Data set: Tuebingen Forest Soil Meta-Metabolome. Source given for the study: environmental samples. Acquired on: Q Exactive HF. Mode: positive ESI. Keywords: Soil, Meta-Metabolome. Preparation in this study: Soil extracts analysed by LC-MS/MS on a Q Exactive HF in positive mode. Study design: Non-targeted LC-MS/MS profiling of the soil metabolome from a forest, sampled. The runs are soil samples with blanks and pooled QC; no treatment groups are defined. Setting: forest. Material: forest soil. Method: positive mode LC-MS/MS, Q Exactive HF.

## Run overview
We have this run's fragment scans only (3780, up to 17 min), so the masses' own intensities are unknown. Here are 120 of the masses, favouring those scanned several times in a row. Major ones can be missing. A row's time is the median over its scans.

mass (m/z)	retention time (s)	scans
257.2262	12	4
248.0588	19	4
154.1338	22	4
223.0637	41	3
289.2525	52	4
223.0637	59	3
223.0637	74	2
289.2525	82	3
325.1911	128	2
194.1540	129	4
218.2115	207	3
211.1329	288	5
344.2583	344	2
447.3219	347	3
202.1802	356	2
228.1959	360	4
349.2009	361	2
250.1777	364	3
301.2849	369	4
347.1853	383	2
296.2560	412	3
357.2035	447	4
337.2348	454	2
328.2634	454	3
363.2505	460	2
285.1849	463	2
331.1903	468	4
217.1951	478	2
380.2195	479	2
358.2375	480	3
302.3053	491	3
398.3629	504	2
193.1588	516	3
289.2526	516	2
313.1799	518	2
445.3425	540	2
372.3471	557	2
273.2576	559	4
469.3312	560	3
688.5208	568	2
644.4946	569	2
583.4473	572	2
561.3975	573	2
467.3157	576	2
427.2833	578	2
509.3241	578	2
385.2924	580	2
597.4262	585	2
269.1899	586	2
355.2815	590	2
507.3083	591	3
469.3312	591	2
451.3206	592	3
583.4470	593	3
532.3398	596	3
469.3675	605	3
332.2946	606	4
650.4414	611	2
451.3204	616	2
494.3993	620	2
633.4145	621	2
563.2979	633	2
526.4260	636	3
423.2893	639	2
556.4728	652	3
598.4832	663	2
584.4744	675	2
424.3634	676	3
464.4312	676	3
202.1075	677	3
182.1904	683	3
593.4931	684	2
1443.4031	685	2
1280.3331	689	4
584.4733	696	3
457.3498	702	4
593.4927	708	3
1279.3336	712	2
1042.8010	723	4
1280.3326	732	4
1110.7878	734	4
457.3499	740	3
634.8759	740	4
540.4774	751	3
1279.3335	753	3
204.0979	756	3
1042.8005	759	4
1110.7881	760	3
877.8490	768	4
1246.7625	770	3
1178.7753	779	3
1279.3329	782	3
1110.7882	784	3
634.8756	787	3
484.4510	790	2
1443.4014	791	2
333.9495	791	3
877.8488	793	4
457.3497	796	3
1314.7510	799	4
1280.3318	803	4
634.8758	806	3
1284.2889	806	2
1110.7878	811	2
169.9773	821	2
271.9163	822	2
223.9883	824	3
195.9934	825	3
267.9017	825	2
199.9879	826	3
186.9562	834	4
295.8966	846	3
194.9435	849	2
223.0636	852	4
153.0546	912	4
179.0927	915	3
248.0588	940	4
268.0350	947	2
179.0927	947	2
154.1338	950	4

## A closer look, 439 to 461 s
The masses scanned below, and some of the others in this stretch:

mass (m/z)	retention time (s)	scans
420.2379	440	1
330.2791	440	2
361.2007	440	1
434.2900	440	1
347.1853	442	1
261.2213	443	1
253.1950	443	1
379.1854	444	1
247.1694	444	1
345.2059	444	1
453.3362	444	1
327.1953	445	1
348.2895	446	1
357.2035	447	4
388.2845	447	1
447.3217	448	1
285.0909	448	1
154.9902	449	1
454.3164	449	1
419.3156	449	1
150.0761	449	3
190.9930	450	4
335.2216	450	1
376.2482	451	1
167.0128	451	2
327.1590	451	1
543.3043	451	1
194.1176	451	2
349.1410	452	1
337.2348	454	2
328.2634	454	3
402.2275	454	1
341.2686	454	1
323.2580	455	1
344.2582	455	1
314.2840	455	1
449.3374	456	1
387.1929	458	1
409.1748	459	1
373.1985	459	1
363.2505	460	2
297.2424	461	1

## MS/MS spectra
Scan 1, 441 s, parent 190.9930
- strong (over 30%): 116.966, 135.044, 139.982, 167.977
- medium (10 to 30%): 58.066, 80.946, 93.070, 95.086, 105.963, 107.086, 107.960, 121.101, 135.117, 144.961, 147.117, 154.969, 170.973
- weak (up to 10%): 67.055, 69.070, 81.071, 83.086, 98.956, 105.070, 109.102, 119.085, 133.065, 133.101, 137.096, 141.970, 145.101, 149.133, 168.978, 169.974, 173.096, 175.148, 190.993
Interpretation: Reads as inorganic or metal-containing ion. (p = 0.80)

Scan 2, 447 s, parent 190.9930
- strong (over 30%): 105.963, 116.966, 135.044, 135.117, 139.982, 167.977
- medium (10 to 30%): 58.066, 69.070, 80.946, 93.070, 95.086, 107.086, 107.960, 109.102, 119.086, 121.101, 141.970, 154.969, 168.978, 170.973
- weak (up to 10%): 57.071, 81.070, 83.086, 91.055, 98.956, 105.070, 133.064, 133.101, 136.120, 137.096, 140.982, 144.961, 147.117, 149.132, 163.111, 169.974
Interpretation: Reads as inorganic or metal-containing ion. (p = 0.80)

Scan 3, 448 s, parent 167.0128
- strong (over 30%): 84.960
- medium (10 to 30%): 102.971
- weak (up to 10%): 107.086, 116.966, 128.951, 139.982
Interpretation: Reads as inorganic or metal-containing ion. (p = 0.80)

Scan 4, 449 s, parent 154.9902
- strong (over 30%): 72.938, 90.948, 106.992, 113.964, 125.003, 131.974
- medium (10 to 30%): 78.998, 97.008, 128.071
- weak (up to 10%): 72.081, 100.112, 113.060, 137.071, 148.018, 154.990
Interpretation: Probably not a sample metabolite as such: iron adduct ion, FeC4H7N2O+. (p = 0.90)

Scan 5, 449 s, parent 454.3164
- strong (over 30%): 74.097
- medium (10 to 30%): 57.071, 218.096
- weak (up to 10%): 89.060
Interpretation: Ion formula C25H44NO6+; adduct and structure open. A better scan would help confirm this. (p = 0.95).
Peaks:
218.096 = C16H12N+
57.071 = C4H9+

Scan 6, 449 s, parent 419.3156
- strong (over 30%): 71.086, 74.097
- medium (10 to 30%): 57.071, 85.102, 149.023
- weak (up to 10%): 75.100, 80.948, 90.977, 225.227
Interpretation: Tentative composition C26H43O4+. This spectrum alone may not be enough to confirm it. Some main peaks are unassigned, so the spectrum may be mixed.

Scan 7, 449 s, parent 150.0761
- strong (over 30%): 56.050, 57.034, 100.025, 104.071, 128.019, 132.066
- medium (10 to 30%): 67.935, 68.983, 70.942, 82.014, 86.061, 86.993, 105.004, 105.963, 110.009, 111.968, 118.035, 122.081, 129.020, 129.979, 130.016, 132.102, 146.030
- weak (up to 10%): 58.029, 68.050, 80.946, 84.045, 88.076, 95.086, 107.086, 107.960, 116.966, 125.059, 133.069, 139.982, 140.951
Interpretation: Likely formula C5H11NO4 ([M+H]+, ion C5H12NO4+).

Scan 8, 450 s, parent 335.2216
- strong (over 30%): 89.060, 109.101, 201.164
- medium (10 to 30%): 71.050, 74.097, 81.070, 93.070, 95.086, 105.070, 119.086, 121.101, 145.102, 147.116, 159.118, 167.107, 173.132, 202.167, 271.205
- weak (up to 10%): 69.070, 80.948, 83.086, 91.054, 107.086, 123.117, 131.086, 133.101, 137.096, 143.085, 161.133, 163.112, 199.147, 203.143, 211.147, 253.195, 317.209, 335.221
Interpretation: Likely formula C20H30O4 ([M+H]+, ion C20H31O4+). (p = 0.93).
Candidates for C20H30O4 [M+H]+, with the chance of each:
CC(C)C1(O)C=C2C(=O)CC3C(C)(C(=O)O)CCCC3(C)C2CC1: 0.08
CC1(C(=O)O)CCCC2(C)C3CC4OC(C)(C)C4(O)C=C3CCC12: 0.04
none of these: 0.88
Peaks:
335.221 = C20H31O4+ (precursor)
253.195 = C19H25+
203.143 = C14H19O+
201.164 = C15H21+
173.132 = C13H17+
167.107 = C10H15O2+
163.112 = C11H15O+
161.133 = C12H17+
159.118 = C12H15+
147.116 = C11H15+
145.102 = C11H13+
143.085 = C11H11+
137.096 = C9H13O+
131.086 = C10H11+
123.117 = C9H15+
119.086 = C9H11+
109.101 = C8H13+
107.086 = C8H11+
105.070 = C8H9+
95.086 = C7H11+
93.070 = C7H9+
91.054 = C7H7+
83.086 = C6H11+
81.070 = C6H9+
71.050 = C4H7O+
69.070 = C5H9+

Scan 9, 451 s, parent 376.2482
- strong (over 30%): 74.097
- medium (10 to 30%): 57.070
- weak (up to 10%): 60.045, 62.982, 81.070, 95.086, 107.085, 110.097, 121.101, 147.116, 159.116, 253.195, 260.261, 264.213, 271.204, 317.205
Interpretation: Tentative composition C22H34NO4+. (p = 0.81).
Peaks:
253.195 = C19H25+
159.116 = C12H15+
147.116 = C11H15+
110.097 = C7H12N+
107.085 = C8H11+
95.086 = C7H11+
81.070 = C6H9+
74.097 = C4H12N+
60.045 = C2H6NO+
57.070 = C4H9+

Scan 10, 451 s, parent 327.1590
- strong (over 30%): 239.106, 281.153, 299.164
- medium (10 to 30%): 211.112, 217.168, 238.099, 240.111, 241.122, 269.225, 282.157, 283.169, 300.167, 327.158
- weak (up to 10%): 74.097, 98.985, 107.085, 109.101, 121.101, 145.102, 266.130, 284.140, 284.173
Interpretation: Ion formula C20H23O4+; adduct and structure open. (p = 1.00).
Candidates for C20H22O4 [M+H]+, with the chance of each:
triptonolide, CC(C)c1ccc2c(c1O)C(=O)CC1C3=C(CCC21C)C(=O)OC3: 0.23
CC(C)C1=CC2=CC3OC(=O)C4(C)CCC=C(C2=C(O)C1=O)C34C: 0.11
CC(C)c1cc2c(cc1O)C1(C)CCCC3(C)C(=O)OC(=C31)C2=O: 0.09
Triptoquinonide, CC(C)C1=CC(=O)C2=C(CCC3C4=C(CCC23C)C(=O)OC4)C1=O: 0.05
none of these: 0.52
Peaks:
327.158 = C20H23O4+ (precursor)
299.164 = C19H23O3+ (CO lost)
283.169 = C19H23O2+ (CO2 lost)
281.153 = C19H21O2+ (CH2O2 lost)
241.122 = C16H17O2+ (C4H6O2 lost)
239.106 = C16H15O2+ (C4H8O2 lost)
238.099 = C16H14O2+•
211.112 = C15H15O+
145.102 = C11H13+
109.101 = C8H13+
107.085 = C8H11+

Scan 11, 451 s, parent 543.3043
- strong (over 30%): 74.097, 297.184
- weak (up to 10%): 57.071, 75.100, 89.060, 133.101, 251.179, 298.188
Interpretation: By mass alone: 89.060 C4H9O2+, 74.097 C4H12N+. No confident formula. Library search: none.

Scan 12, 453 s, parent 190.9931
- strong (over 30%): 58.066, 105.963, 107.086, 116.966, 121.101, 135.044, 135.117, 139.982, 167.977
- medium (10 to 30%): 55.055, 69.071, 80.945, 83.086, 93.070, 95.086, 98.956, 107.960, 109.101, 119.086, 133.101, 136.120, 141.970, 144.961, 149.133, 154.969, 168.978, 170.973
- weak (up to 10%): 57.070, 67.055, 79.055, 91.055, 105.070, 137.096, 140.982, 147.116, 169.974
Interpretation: Reads as inorganic or metal-containing ion. A better scan would help confirm this. (p = 0.78)

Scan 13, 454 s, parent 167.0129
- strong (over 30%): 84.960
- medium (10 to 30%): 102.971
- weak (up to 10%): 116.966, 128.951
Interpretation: Reads as inorganic or metal-containing ion. (p = 0.80)

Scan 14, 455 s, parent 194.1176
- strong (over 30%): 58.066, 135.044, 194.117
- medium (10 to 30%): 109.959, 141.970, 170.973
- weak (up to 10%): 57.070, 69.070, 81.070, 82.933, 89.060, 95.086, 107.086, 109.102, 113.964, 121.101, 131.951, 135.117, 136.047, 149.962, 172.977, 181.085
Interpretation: Likely formula C11H15NO2 ([M+H]+, ion C11H16NO2+). (p = 0.83).
Peaks:
194.117 = C11H16NO2+ (precursor)
135.117 = C10H15+ (CHNO2 lost)
135.044 = C8H7O2+ (C3H9N lost)
109.102 = C8H13+ (C3H3NO2 lost)
107.086 = C8H11+ (C3H5NO2 lost)
95.086 = C7H11+ (C4H5NO2 lost)
81.070 = C6H9+
69.070 = C5H9+
58.066 = C3H8N+
57.070 = C4H9+

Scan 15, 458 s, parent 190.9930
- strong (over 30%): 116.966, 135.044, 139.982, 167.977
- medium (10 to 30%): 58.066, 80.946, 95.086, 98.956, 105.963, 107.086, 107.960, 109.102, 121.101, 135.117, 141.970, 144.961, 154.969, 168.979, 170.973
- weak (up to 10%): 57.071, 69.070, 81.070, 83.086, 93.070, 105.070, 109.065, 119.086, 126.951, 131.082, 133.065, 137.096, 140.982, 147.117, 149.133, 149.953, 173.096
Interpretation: Reads as inorganic or metal-containing ion. (p = 0.80)

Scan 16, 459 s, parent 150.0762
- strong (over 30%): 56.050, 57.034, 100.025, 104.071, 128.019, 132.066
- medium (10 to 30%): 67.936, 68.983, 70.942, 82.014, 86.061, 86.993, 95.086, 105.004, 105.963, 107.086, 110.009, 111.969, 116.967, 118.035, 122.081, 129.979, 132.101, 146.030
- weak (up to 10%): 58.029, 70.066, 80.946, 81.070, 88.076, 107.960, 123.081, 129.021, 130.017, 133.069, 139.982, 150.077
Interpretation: Likely formula C5H11NO4 ([M+H]+, ion C5H12NO4+). Some main peaks are unassigned, so the spectrum may be mixed.

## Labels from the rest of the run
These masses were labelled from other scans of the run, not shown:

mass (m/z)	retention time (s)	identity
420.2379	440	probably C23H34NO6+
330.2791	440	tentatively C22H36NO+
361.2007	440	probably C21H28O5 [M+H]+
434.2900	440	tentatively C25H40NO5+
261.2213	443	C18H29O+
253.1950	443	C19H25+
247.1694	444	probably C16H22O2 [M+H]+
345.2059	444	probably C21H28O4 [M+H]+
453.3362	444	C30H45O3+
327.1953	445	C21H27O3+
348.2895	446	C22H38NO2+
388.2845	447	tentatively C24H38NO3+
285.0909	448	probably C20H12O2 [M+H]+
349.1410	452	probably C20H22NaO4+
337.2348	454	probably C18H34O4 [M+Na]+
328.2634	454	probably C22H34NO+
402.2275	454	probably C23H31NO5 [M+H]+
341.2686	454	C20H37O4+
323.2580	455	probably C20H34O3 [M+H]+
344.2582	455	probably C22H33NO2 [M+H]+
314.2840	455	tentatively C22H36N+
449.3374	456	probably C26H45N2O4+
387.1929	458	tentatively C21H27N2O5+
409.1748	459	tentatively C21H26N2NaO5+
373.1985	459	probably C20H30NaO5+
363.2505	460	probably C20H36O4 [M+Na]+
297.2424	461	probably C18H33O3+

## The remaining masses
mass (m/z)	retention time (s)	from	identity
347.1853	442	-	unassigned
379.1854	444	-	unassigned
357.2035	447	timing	probably [M+Na]+ of the molecule that gives 335.2216 (C20H30O4)
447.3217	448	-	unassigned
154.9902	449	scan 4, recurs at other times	probably an iron adduct ion (perhaps background, or a peak's tail)
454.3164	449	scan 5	probably C25H44NO6+
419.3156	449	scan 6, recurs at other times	tentatively C26H43O4+ (the spectrum may be mixed) (perhaps background, or a peak's tail)
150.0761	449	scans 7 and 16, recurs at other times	probably C5H11NO4 [M+H]+ (perhaps background, or a peak's tail)
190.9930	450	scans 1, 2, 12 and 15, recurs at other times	probably an inorganic or metal-containing ion (perhaps background, or a peak's tail)
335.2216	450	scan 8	probably C20H30O4 [M+H]+
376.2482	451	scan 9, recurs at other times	tentatively C22H34NO4+ (perhaps background, or a peak's tail)
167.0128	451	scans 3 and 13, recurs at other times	probably an inorganic or metal-containing ion (perhaps background, or a peak's tail)
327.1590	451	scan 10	C20H23O4+
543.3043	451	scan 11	unassigned
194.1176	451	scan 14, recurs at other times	probably C11H15NO2 [M+H]+ (perhaps background, or a peak's tail)

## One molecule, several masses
- At 450 s, 2 masses probably come from one molecule, C20H30O4: 335.2216 [M+H]+ and 357.2035 [M+Na]+.